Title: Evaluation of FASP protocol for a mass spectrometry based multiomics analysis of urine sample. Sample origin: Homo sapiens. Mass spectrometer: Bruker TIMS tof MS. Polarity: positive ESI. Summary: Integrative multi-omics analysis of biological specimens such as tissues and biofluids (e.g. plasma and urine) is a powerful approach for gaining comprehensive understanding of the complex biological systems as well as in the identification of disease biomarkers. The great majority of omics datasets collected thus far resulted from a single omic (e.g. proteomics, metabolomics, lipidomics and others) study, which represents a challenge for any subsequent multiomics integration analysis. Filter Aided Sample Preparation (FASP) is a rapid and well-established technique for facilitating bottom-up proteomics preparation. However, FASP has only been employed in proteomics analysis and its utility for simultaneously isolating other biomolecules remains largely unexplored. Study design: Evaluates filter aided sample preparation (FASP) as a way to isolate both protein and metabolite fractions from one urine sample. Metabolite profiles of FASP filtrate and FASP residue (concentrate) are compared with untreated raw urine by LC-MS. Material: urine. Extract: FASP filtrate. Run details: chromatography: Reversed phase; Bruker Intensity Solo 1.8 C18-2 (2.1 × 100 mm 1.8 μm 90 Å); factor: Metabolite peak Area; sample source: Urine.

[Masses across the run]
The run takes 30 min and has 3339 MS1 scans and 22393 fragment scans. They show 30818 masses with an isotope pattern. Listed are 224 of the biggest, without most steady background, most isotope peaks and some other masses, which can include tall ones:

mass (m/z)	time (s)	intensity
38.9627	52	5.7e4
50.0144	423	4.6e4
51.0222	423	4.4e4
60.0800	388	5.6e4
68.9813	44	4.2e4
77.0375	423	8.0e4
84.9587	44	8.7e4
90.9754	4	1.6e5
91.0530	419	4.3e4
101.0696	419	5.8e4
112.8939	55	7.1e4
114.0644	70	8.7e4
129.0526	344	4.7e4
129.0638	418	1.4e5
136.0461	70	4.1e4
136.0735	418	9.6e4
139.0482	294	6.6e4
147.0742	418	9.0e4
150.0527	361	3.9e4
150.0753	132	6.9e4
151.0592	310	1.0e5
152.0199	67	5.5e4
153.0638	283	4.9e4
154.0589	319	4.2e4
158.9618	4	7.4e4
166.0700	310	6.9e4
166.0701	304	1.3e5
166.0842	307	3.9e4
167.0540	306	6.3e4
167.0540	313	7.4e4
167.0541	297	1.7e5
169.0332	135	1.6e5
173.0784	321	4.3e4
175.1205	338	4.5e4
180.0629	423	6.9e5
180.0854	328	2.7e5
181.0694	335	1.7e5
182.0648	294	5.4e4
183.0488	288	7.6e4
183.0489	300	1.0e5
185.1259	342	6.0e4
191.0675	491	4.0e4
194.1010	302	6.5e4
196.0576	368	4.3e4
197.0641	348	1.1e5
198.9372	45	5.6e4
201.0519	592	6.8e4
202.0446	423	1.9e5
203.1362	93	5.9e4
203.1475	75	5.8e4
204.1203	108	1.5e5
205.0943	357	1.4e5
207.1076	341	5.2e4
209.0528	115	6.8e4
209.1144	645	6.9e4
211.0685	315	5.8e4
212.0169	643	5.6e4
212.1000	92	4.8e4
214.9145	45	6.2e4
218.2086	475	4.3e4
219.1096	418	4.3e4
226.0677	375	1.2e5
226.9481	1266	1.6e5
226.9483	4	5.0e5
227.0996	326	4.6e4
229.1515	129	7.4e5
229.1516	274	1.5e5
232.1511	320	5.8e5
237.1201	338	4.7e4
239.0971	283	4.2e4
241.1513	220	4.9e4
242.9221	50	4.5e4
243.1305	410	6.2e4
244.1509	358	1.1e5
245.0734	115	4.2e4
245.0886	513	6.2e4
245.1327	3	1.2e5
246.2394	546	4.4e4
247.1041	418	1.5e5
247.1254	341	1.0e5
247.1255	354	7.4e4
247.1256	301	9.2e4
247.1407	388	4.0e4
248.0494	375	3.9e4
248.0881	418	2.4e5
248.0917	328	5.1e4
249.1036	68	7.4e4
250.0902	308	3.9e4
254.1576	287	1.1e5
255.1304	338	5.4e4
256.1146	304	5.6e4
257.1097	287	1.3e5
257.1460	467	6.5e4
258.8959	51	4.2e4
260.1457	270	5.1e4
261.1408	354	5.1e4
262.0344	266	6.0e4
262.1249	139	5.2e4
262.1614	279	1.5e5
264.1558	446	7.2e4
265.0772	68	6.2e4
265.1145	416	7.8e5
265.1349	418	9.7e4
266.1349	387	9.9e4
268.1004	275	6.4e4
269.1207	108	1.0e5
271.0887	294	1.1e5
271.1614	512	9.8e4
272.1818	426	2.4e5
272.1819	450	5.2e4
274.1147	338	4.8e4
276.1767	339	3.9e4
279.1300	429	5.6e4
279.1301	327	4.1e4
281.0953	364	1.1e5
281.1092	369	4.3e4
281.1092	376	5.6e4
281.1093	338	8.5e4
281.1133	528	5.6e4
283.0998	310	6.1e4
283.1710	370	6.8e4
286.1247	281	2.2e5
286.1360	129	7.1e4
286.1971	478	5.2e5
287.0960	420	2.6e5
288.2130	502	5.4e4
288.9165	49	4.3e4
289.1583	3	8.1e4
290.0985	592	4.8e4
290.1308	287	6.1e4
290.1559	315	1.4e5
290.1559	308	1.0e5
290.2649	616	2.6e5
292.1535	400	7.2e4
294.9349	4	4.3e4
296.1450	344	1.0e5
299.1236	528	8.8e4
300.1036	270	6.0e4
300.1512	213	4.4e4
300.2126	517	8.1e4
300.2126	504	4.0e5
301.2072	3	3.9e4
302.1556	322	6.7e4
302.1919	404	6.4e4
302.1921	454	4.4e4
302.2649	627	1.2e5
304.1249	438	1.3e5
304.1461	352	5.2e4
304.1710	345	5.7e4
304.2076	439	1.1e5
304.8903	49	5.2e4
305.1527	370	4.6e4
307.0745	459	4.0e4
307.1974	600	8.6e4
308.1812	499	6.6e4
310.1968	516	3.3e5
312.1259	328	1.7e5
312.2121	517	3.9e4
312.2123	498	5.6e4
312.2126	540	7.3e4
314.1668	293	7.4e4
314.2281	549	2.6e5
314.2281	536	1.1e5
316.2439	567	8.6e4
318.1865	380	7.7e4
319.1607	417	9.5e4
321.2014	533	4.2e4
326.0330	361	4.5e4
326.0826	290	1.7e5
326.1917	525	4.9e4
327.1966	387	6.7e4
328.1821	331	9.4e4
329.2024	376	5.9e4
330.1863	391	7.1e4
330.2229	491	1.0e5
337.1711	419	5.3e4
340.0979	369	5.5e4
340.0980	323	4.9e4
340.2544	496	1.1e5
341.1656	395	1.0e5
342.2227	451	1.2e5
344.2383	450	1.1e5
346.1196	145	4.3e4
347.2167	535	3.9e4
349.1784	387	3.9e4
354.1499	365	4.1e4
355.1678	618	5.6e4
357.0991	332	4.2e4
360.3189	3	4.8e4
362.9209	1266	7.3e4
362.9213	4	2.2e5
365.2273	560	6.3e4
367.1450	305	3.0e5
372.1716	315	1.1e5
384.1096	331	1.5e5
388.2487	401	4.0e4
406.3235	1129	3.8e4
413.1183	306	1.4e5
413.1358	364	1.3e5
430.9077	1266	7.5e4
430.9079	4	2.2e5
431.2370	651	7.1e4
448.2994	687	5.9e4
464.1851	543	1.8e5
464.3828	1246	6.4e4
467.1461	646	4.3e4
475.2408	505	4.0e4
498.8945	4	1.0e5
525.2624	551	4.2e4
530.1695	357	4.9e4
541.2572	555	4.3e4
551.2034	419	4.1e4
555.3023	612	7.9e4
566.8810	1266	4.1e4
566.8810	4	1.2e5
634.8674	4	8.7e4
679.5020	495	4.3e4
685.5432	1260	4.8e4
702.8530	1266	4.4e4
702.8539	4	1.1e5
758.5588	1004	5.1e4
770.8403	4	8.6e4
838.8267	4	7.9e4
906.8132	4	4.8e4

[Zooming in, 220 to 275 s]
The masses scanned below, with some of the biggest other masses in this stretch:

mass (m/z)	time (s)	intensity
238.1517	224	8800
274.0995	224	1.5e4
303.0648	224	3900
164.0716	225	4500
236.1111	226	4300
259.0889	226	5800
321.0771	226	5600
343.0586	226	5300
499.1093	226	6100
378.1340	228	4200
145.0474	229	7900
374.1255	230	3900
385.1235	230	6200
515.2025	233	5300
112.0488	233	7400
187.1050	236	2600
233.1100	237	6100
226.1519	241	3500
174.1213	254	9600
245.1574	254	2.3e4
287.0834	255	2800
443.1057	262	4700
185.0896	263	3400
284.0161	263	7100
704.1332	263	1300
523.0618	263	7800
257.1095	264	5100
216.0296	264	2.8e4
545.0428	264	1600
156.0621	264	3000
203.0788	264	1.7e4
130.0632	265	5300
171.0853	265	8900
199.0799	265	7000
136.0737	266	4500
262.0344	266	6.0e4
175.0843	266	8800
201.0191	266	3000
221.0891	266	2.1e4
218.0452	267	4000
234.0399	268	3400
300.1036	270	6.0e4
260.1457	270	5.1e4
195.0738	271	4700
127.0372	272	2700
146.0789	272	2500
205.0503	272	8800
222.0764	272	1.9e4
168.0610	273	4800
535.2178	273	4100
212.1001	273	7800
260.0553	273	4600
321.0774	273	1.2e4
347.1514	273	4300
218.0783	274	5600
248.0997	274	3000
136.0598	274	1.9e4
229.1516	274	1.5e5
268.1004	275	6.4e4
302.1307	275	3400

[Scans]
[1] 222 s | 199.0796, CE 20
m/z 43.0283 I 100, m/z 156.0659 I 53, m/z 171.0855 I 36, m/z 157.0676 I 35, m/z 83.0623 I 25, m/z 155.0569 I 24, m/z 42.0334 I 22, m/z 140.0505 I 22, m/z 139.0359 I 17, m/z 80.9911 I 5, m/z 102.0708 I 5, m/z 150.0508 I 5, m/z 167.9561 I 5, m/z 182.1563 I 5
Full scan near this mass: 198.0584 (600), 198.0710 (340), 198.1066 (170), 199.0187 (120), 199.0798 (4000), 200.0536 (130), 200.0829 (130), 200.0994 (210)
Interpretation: C7H11N4O3+; most likely C7H10N4O3 as [M+H]+. No structure assigned.
Ranked candidates for C7H10N4O3 [M+H]+: N-(2-amino-4,6-dimethoxypyrimidin-5-yl)formamide, COc1nc(N)nc(OC)c1NC=O 7%; 6-Amino-5-formamido-1,3-dimethyluracil, Cn1c(N)c(NC=O)c(=O)n(C)c1=O 4%; something else 89%
Fragment ions: 171.0855 C6H11N4O2+ loss of CO; 42.0334 C2H4N+ loss of C5H7N3O3

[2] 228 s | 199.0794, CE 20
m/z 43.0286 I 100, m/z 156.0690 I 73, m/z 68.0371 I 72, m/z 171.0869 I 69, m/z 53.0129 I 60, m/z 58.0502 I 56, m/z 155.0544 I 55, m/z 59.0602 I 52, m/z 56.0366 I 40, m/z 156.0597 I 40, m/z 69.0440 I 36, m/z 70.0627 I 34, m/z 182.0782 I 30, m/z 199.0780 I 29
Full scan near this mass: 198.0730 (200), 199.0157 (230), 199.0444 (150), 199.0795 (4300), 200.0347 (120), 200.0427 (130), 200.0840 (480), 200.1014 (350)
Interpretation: C7H11N4O3+; most likely C7H10N4O3 as [M+H]+. No structure assigned. A better scan would help confirm this.
Ranked candidates for C7H10N4O3 [M+H]+: N-(2-amino-4,6-dimethoxypyrimidin-5-yl)formamide, COc1nc(N)nc(OC)c1NC=O 9%; 6-Amino-5-(N-methylformylamino)-1-methyluracil, CN(C=O)c1c(N)n(C)c(=O)[nH]c1=O 3%; something else 88%
Fragment ions: 171.0869 C6H11N4O2+ loss of CO; 155.0544 C5H7N4O2+ loss of C2H4O; 69.0440 C3H5N2+ loss of C4H6N2O3; 59.0602 C2H7N2+ loss of C5H4N2O3; 53.0129 C2HN2+ loss of C5H10N2O3

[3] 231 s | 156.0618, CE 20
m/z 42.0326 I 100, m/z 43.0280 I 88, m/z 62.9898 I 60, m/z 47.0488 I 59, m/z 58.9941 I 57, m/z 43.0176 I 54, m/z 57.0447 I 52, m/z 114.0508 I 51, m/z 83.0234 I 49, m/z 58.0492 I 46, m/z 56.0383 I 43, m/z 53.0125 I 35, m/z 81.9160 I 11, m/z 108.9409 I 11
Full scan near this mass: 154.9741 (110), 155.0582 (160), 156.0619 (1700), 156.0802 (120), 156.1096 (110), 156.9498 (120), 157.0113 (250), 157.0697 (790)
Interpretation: Losses from the precursor: C2H2O to 114.0508. Fragments with one fitting formula: 83.0234 C3H3N2O+, 47.0488 C2H7O+, 43.0176 C2H3O+, 42.0326 C2H4N+. No formula scored well. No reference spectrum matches.

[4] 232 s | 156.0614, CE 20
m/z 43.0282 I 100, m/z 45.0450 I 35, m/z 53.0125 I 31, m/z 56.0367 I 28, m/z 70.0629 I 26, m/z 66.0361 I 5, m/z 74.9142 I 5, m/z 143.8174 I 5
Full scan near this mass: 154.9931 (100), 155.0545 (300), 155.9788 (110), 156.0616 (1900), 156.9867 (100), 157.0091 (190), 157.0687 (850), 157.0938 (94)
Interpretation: Losses from the precursor: C3H2O3 to 70.0629. Fragments with one fitting formula: 70.0629 C4H8N+. No formula scored well. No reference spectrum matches.

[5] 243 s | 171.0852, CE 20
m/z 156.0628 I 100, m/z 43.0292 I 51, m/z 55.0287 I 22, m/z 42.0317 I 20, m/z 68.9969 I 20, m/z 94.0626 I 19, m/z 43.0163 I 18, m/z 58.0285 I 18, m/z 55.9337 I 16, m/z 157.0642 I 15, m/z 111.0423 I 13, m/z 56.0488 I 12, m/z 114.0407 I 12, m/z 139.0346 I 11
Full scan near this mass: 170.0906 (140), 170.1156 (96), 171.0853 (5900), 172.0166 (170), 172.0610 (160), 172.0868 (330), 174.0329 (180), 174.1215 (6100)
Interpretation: This mass peaks at the same time as that of scan 1, which has this ion among its fragments, so it may be a piece broken off in the ion source. From this scan alone: Composition C6H11N4O2+; not identified further. A better scan would help confirm this.
Fragment ions: 68.9969 C3HO2+ loss of C3H10N4; 58.0285 C2H4NO+ loss of C4H7N3O; 56.0488 C3H6N+ loss of C3H5N3O2; 55.0287 C2H3N2+ loss of C4H8N2O2; 42.0317 C2H4N+ loss of C4H7N3O2

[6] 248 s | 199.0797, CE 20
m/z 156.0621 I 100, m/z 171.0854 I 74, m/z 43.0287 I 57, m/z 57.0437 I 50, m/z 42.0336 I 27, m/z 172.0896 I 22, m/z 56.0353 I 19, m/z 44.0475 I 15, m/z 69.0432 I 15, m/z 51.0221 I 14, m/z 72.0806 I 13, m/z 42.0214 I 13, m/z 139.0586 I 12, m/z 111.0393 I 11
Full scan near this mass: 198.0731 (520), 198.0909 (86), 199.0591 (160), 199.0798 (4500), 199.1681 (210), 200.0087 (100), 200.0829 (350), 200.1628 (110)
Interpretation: C7H11N4O3+; most likely C7H10N4O3 as [M+H]+. No structure assigned.
Ranked candidates for C7H10N4O3 [M+H]+: N-(2-amino-4,6-dimethoxypyrimidin-5-yl)formamide, COc1nc(N)nc(OC)c1NC=O 7%; 6-Amino-5-formamido-1,3-dimethyluracil, Cn1c(N)c(NC=O)c(=O)n(C)c1=O 4%; something else 89%
Fragment ions: 171.0854 C6H11N4O2+ loss of CO; 72.0806 C4H10N+ loss of C3HN3O3; 69.0432 C3H5N2+ loss of C4H6N2O3; 57.0437 C2H5N2+ loss of C5H6N2O3; 51.0221 C4H3+ loss of C3H8N4O3; 44.0475 C2H6N+ loss of C5H5N3O3; 42.0336 C2H4N+ loss of C5H7N3O3

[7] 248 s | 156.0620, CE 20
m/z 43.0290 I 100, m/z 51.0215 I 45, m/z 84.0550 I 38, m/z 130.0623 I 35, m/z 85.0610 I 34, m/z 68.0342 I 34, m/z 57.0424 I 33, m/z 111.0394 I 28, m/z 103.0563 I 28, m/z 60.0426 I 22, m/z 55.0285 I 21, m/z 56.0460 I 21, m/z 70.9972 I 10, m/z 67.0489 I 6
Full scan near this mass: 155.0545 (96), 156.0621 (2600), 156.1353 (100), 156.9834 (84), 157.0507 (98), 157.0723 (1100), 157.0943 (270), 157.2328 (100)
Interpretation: Comes out with scan 6, which has this ion among its fragments, so it may be a piece broken off in the ion source. Without that clue: Fragments with one fitting formula: 60.0426 C2H6NO+. No formula scored well. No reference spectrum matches.

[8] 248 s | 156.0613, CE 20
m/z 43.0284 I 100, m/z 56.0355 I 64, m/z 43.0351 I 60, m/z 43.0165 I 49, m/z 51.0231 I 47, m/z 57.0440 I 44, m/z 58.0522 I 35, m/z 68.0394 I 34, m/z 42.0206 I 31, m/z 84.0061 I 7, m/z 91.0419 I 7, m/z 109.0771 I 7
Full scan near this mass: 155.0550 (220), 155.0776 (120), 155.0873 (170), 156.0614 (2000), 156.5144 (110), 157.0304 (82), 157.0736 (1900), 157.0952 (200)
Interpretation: Elutes with scan 6, whose fragments include this mass, so it may be a piece formed before the scan. From this scan alone: Fragments with one fitting formula: 109.0771 C6H9N2+, 84.0061 C3H2NO2+, 43.0165 C2H3O+. No formula scored well. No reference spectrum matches.

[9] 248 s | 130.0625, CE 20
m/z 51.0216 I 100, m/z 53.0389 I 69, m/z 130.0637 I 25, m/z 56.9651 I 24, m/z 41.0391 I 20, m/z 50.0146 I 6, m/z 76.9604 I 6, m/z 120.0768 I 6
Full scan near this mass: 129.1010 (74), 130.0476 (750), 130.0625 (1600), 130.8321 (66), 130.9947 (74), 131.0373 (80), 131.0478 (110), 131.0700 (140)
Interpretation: Fragments with one fitting formula: 53.0389 C4H5+, 41.0391 C3H5+. No formula scored well. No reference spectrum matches.

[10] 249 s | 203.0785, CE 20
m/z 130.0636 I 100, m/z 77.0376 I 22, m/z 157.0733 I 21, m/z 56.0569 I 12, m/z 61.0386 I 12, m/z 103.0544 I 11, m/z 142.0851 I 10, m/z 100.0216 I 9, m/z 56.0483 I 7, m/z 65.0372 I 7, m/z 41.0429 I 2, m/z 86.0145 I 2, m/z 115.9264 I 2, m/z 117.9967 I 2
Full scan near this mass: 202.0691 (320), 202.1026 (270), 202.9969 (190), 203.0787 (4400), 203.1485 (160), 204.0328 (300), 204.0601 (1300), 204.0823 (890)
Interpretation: C11H11N2O2+; most likely C11H10N2O2 as [M+H]+. No structure assigned. A better scan would help confirm this.
Ranked candidates for C11H10N2O2 [M+H]+: Imino-tryptophan, N=C(Cc1c[nH]c2ccccc12)C(=O)O 9%; 2-(1H-1,4-benzodiazepin-3-yl)acetic acid, O=C(O)CC1=CNc2ccccc2C=N1 3%; something else 88%
Fragment ions: 157.0733 C10H9N2+ loss of CH2O2; 130.0636 C9H8N+ loss of C2H3NO2; 103.0544 C8H7+ loss of C3H4N2O2; 77.0376 C6H5+ loss of C5H6N2O2; 65.0372 C5H5+ loss of C6H6N2O2; 56.0483 C3H6N+ loss of C8H5NO2

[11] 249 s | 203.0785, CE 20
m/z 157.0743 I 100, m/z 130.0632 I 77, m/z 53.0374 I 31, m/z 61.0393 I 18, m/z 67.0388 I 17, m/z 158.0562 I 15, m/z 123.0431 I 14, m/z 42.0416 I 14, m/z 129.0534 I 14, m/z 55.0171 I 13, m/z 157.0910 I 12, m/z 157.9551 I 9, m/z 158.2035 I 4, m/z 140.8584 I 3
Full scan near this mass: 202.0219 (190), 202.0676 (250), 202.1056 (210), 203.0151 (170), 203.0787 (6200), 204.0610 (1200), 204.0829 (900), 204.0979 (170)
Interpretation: Tentative composition C11H11N2O2+. A better scan would help confirm this.
Fragment ions: 157.0743 C10H9N2+ loss of CH2O2; 130.0632 C9H8N+ loss of C2H3NO2; 123.0431 C7H7O2+ loss of C4H4N2; 55.0171 C3H3O+ loss of C8H8N2O; 53.0374 C4H5+ loss of C7H6N2O2

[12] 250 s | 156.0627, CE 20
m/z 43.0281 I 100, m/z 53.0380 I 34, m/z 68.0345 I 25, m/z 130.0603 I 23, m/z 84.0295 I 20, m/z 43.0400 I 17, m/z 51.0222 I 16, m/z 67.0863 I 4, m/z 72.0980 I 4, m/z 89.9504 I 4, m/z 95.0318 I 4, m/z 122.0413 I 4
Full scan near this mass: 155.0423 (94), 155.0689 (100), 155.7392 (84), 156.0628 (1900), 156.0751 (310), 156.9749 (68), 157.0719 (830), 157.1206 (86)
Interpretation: Appears at about the same time as scan 6, which has this ion among its fragments, so it may be a piece formed before the scan. Without that clue: Tentative composition C7H10NO3+. A better scan would help confirm this. Much of the strong signal is not assigned to this ion.

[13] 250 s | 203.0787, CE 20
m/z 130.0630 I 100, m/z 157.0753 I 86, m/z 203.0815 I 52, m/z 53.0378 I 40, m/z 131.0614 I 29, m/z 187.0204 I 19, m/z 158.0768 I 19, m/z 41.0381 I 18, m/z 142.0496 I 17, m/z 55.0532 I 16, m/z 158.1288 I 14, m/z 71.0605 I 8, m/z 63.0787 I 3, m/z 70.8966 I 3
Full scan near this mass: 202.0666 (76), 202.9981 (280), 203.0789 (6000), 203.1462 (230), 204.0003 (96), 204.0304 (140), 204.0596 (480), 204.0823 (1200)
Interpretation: C11H11N2O2+; most likely C11H10N2O2 as [M+H]+. No structure assigned. A better scan would help confirm this.
Ranked candidates for C11H10N2O2 [M+H]+: Imino-tryptophan, N=C(Cc1c[nH]c2ccccc12)C(=O)O 9%; 2-(1H-1,4-benzodiazepin-3-yl)acetic acid, O=C(O)CC1=CNc2ccccc2C=N1 3%; something else 88%
Fragment ions: 203.0815 C11H11N2O2+ precursor; 157.0753 C10H9N2+ loss of CH2O2; 131.0614 C8H7N2+ loss of C3H4O2; 130.0630 C9H8N+ loss of C2H3NO2; 71.0605 C3H7N2+ loss of C8H4O2; 55.0532 C4H7+ loss of C7H4N2O2; 53.0378 C4H5+ loss of C7H6N2O2; 41.0381 C3H5+ loss of C8H6N2O2

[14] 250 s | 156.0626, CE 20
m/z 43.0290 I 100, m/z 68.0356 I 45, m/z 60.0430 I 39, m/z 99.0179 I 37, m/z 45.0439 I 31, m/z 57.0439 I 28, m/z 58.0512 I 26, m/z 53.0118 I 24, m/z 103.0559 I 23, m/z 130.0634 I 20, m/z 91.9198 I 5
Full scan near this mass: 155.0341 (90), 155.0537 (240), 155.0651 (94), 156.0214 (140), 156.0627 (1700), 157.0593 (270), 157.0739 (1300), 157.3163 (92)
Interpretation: Appears at about the same time as scan 6, whose fragments include this mass, so it may be a piece broken off in the ion source. From this scan alone: Tentative composition C7H10NO3+. A better scan would help confirm this. Much of the strong signal is not assigned to this ion.

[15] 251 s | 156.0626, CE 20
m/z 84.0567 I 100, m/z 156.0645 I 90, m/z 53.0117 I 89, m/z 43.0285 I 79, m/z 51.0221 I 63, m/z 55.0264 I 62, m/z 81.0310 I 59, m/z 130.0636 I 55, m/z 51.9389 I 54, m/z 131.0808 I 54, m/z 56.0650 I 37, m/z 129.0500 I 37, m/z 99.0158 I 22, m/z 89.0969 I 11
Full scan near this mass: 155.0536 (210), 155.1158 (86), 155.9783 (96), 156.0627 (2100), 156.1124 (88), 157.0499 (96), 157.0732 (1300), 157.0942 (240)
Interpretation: Elutes with scan 6, whose fragments include this mass, so it may be a piece formed before the scan. From this scan alone: Tentative composition C7H10NO3+. A better scan would help confirm this. Much of the strong signal is not assigned to this ion.

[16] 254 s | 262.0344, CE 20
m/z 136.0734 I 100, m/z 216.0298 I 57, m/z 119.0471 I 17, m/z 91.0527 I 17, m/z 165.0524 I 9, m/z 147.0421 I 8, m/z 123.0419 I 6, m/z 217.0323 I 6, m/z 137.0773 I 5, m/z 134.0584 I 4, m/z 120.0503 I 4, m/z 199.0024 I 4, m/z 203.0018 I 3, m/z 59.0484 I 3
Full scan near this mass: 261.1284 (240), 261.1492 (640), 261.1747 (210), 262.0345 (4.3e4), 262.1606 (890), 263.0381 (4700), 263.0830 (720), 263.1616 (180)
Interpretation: Likely tyrosine O-sulfate, NC(Cc1ccc(OS(=O)(=O)O)cc1)C(=O)O (C9H11NO6S, [M+H]+). Likely class: Carboxylic acids and derivatives.
Ranked candidates for C9H11NO6S [M+H]+: tyrosine O-sulfate, NC(Cc1ccc(OS(=O)(=O)O)cc1)C(=O)O 76%; something else 24%
Fragment ions: 216.0298 C8H10NO4S+ loss of CH2O2; 165.0524 C9H9O3+ loss of H3NO3S; 136.0734 C8H10NO+ tyrosine immonium; 134.0584 C8H8NO+ loss of CH4O5S; 123.0419 C7H7O2+ loss of C2H5NO4S; 119.0471 C8H7O+ loss of CH5NO5S; 91.0527 C7H7+ benzyl/tropylium

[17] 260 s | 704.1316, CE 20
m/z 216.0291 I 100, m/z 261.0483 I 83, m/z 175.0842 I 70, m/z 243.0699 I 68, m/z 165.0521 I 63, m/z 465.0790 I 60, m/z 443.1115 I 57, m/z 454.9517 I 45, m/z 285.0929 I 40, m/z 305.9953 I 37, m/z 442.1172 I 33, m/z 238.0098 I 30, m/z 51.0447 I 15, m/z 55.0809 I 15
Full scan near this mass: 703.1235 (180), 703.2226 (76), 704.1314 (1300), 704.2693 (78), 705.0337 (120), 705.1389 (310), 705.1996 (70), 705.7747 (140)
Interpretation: Formula candidates: C31H31NO16P+ 0.32. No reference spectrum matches.

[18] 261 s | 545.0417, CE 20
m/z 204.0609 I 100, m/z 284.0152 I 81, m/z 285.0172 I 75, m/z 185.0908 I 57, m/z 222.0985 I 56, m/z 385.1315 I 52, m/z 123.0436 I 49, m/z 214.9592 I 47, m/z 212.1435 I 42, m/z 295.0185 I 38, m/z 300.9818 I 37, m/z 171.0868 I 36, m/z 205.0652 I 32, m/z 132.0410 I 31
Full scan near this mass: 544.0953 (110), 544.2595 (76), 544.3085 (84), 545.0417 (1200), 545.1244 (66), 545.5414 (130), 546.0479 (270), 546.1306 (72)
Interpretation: Elutes with scan 16, and the two masses fit one molecule, C9H11NO6S, as [M+H]+ there and [2M+Na]+ here. The ion is then C18H22N2NaO12S2+.
Fragment ions: 204.0609 C9H11NNaO3+; 171.0868 C9H12N2Na+; 132.0410 C6H7NNaO+; 123.0436 C7H7O2+

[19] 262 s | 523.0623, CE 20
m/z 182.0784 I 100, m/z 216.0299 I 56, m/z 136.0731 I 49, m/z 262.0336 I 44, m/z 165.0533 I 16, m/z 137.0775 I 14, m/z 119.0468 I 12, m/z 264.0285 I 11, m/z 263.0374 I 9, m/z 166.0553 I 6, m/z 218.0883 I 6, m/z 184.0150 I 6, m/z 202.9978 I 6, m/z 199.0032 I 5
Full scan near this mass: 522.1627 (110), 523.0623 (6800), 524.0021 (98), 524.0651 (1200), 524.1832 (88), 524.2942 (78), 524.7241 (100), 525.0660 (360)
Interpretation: Appears at about the same time as scan 16, and together they fit one molecule, C9H11NO6S, as [M+H]+ there and [2M+H]+ here. That would make the ion C18H23N2O12S2+.
Fragment ions: 182.0784 C9H12NO3+; 165.0533 C9H9O3+; 119.0468 C8H7O+

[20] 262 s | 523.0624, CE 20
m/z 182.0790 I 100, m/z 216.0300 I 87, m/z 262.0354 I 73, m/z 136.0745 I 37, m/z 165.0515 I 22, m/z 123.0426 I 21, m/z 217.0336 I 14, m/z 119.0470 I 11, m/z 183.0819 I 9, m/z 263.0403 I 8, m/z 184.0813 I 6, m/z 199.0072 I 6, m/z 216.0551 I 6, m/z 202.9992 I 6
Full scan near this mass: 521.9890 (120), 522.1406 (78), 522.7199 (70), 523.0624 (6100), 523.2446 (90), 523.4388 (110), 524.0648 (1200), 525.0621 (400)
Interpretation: Elutes with scan 16, and the two masses fit one molecule, C9H11NO6S, as [M+H]+ there and [2M+H]+ here. So this ion is probably C18H23N2O12S2+.
Fragment ions: 182.0790 C9H12NO3+; 136.0745 C8H10NO+; 123.0426 C7H7O2+; 119.0470 C8H7O+

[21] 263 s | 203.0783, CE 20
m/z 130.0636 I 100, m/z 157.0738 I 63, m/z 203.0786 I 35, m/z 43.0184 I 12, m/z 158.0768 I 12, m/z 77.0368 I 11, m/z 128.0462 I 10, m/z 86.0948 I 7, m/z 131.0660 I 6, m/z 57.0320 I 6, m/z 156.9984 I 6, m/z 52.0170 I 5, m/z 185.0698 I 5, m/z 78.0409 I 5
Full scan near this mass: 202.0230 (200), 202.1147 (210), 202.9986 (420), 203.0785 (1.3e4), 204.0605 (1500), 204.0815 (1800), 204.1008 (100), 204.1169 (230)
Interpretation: Tentative composition C11H11N2O2+.
Fragment ions: 203.0786 C11H11N2O2+ precursor; 185.0698 C11H9N2O+ loss of H2O; 157.0738 C10H9N2+ loss of CH2O2; 130.0636 C9H8N+ loss of C2H3NO2; 77.0368 C6H5+ loss of C5H6N2O2; 57.0320 C3H5O+ loss of C8H6N2O; 52.0170 C3H2N+ loss of C8H9NO2; 43.0184 C2H3O+ loss of C9H8N2O

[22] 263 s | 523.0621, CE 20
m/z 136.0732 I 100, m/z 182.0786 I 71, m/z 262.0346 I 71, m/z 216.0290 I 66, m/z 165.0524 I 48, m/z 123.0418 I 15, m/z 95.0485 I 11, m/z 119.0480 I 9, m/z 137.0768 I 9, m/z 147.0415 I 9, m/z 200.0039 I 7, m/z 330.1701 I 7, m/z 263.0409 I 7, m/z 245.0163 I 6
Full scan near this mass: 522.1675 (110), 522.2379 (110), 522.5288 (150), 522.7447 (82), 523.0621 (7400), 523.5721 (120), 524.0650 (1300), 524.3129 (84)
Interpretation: Appears at about the same time as scan 16, and the two masses fit one molecule, C9H11NO6S, as [M+H]+ there and [2M+H]+ here. That would make the ion C18H23N2O12S2+.
Fragment ions: 182.0786 C9H12NO3+; 147.0415 C9H7O2+; 136.0732 C8H10NO+; 123.0418 C7H7O2+; 119.0480 C8H7O+; 95.0485 C6H7O+

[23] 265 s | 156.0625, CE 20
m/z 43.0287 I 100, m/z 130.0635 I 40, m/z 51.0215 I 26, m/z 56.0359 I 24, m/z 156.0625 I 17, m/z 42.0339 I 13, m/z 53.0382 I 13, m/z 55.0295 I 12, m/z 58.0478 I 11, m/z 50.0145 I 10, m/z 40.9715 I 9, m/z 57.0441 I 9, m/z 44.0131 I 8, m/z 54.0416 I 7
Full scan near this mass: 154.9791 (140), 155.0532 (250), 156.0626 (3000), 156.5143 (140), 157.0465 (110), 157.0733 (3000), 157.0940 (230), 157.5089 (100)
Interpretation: This mass peaks at the same time as that of scan 6, whose fragments include this mass, so it may be a piece broken off in the ion source. From this scan alone: Fragments with one fitting formula: 42.0339 C2H4N+. No formula scored well. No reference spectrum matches.

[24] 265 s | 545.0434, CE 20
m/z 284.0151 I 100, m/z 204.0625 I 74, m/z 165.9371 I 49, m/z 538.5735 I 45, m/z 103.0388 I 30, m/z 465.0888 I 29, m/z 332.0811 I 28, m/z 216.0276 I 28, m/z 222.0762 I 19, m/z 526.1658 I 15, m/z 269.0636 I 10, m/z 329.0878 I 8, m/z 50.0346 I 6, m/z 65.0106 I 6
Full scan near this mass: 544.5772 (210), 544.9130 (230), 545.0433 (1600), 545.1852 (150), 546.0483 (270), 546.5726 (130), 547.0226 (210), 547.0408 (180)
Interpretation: Comes out with scan 16, and the two masses fit one molecule, C9H11NO6S, as [M+H]+ there and [2M+Na]+ here. Tentatively tyrosine O-sulfate, NC(Cc1ccc(OS(=O)(=O)O)cc1)C(=O)O (C9H11NO6S, [2M+Na]+). Another ion of the same compound would help confirm this.
Fragment ions: 465.0888 C18H22N2NaO9S+ loss of SO3; 165.9371 C4HNNaOS2+; 103.0388 C4H7O3+

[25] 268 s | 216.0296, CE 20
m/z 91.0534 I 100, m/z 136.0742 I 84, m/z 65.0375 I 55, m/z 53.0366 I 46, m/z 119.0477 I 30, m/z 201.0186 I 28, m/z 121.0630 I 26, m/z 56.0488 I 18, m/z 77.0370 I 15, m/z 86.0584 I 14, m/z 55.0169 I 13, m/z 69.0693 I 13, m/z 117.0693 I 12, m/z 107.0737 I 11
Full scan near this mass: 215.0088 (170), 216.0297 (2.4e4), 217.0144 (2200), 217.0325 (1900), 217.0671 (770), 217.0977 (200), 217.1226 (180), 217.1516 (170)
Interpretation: This mass peaks at the same time as that of scan 16, whose fragments include this mass, so it may be a piece formed before the scan. Without that clue: Losses from the precursor: SO3 to 136.0742. Formula candidates: C8H10NO4S+ 0.78. The first would be C8H9NO4S as [M+H]+. If C8H10NO4S+: fragment formulas: 136.0742 C8H10NO+, 121.0630 C8H9O+, 119.0477 C8H7O+, 91.0534 C7H7+, 86.0584 C4H8NO+, 77.0370 C6H5+, 69.0693 C5H9+, 65.0375 C5H5+, 56.0488 C3H6N+, 55.0169 C3H3O+, 53.0366 C4H5+. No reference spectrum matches.

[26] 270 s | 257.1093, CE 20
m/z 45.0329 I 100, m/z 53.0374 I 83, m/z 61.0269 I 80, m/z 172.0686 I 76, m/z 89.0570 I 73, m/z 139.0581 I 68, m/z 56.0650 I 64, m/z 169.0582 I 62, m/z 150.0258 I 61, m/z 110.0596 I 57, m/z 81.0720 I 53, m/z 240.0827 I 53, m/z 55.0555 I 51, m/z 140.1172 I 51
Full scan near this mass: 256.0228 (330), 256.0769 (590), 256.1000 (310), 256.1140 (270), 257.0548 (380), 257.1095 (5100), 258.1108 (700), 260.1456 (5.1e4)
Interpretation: Tentative composition C11H17N2O5+. A better scan would help confirm this.
Ranked candidates for C11H16N2O5 [M+H]+: 1-(beta-Ribofuranosyl)-1,4-dihydronicotinamide, NC(=O)C1=CN(C2OC(CO)C(O)C2O)C=CC1 28%; NC(=O)C1=CN(C2OC(CO)C(O)C2O)CC=C1 5%; NC(=O)C1=CC=CN(C2OC(CO)C(O)C2O)C1 3%; something else 64%
Fragment ions: 240.0827 C11H14NO5+ loss of NH3; 169.0582 C7H9N2O3+ loss of C4H8O2; 139.0581 C4H11O5+ loss of C7H6N2; 110.0596 C6H8NO+ loss of C5H9NO4; 61.0269 C2H5O2+ loss of C9H12N2O3; 55.0555 C4H7+; 53.0374 C4H5+; 45.0329 C2H5O+

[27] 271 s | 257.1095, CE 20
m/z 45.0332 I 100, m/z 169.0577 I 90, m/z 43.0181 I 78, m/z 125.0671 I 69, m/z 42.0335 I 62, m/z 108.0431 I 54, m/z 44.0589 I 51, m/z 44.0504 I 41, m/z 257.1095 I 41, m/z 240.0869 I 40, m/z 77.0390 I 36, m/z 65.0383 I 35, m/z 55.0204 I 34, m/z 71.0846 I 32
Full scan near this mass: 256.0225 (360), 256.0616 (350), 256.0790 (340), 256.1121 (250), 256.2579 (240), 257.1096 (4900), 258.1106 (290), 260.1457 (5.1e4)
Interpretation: Tentative composition C11H17N2O5+. A better scan would help confirm this.
Ranked candidates for C11H16N2O5 [M+H]+: 1-(beta-Ribofuranosyl)-1,4-dihydronicotinamide, NC(=O)C1=CN(C2OC(CO)C(O)C2O)C=CC1 32%; NC(=O)C1=CN(C2OC(CO)C(O)C2O)CC=C1 5%; NC(=O)C1=CC=CN(C2OC(CO)C(O)C2O)C1 3%; something else 60%
Fragment ions: 257.1095 C11H17N2O5+ precursor; 240.0869 C11H14NO5+ loss of NH3; 108.0431 C6H6NO+ loss of C5H11NO4; 77.0390 C6H5+ loss of C5H12N2O5; 71.0846 C5H11+ loss of C6H6N2O5; 65.0383 C5H5+ loss of C6H12N2O5; 45.0332 C2H5O+; 44.0504 C2H6N+; 43.0181 C2H3O+; 42.0335 C2H4N+

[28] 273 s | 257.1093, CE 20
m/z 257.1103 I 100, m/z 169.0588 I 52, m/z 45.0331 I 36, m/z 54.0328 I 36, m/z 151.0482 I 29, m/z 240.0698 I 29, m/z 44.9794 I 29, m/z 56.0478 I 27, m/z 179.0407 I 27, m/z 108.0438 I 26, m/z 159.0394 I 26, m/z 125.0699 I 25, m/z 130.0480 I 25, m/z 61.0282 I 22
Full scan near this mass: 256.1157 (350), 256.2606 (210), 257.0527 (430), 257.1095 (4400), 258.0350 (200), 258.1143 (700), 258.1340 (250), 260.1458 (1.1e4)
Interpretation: Tentative composition C11H17N2O5+. A better scan would help confirm this.
Ranked candidates for C11H16N2O5 [M+H]+: 1-(beta-Ribofuranosyl)-1,4-dihydronicotinamide, NC(=O)C1=CN(C2OC(CO)C(O)C2O)C=CC1 28%; NC(=O)C1=CN(C2OC(CO)C(O)C2O)CC=C1 5%; NC(=O)C1=CC=CN(C2OC(CO)C(O)C2O)C1 3%; something else 64%
Fragment ions: 257.1103 C11H17N2O5+ precursor; 169.0588 C7H9N2O3+ loss of C4H8O2; 159.0394 C5H7N2O4+ loss of C6H10O; 151.0482 C7H7N2O2+ loss of C4H10O3; 130.0480 C5H8NO3+ loss of C6H9NO2; 125.0699 C6H9N2O+ loss of C5H8O4; 108.0438 C6H6NO+ loss of C5H11NO4; 61.0282 C2H5O2+ loss of C9H12N2O3; 56.0478 C3H6N+; 54.0328 C3H4N+; 45.0331 C2H5O+

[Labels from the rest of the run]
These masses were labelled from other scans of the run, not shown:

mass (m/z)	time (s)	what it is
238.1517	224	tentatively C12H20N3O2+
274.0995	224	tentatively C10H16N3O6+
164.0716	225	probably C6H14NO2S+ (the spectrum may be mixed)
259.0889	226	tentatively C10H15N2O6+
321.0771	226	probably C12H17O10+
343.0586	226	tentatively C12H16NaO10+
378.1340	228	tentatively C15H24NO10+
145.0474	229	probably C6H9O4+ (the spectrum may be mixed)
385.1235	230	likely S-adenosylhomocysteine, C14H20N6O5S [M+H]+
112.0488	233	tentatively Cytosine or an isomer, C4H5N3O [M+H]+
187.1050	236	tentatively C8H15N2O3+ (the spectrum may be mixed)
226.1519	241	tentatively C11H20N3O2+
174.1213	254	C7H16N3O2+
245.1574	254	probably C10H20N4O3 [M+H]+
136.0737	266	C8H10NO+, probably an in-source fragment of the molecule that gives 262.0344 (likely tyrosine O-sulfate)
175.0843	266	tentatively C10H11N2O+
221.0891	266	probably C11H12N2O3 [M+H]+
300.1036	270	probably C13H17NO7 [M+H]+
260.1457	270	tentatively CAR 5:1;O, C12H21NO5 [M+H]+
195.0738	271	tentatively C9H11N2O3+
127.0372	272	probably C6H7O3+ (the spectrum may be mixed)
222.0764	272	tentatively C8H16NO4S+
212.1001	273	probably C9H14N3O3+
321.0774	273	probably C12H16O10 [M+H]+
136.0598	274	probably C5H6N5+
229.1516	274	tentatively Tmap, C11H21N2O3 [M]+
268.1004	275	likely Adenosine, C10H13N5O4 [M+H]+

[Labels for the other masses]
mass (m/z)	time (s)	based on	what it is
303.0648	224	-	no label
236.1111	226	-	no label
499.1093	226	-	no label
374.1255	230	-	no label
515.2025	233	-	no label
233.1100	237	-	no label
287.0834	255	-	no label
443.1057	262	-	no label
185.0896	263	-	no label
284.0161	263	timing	probably [M+Na]+ of the molecule that gives 262.0344 (likely tyrosine O-sulfate)
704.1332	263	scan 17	no label
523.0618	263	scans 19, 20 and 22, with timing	probably [2M+H]+ of the molecule that gives 262.0344 (likely tyrosine O-sulfate)
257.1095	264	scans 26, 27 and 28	tentatively C11H17N2O5+
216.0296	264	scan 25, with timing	probably an in-source fragment of the molecule that gives 262.0344 (likely tyrosine O-sulfate)
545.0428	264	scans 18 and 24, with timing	probably [2M+Na]+ of the molecule that gives 262.0344 (likely tyrosine O-sulfate)
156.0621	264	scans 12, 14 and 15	tentatively C7H10NO3+ (the spectrum may be mixed)
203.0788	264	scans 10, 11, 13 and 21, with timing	probably [M+H-H2O]+ of the molecule that gives 221.0891 (C11H12N2O3)
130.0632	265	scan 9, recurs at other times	no label (perhaps background, or a peak's tail)
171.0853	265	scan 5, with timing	C6H11N4O2+, probably an in-source fragment of the molecule that gives 199.0799 (C7H10N4O3)
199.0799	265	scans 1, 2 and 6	probably C7H10N4O3 [M+H]+
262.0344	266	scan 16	likely tyrosine O-sulfate, C9H11NO6S [M+H]+
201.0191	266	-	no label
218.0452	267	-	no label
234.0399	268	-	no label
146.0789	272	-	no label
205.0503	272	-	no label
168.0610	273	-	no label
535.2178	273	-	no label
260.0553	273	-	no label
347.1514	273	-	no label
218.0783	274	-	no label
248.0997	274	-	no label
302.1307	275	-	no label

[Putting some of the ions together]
- At 265 s, 2 masses probably come from one molecule, C7H10N4O3: 199.0799 [M+H]+ and 171.0853 fragment.
- At 266 s, 6 masses probably come from one molecule, likely tyrosine O-sulfate (C9H11NO6S): 262.0344 [M+H]+, 284.0161 [M+Na]+, 523.0618 [2M+H]+, 545.0428 [2M+Na]+, 136.0737 fragment and 216.0296 fragment.
- At 266 s, 2 masses probably come from one molecule, C11H12N2O3: 221.0891 [M+H]+ and 203.0788 [M+H-H2O]+.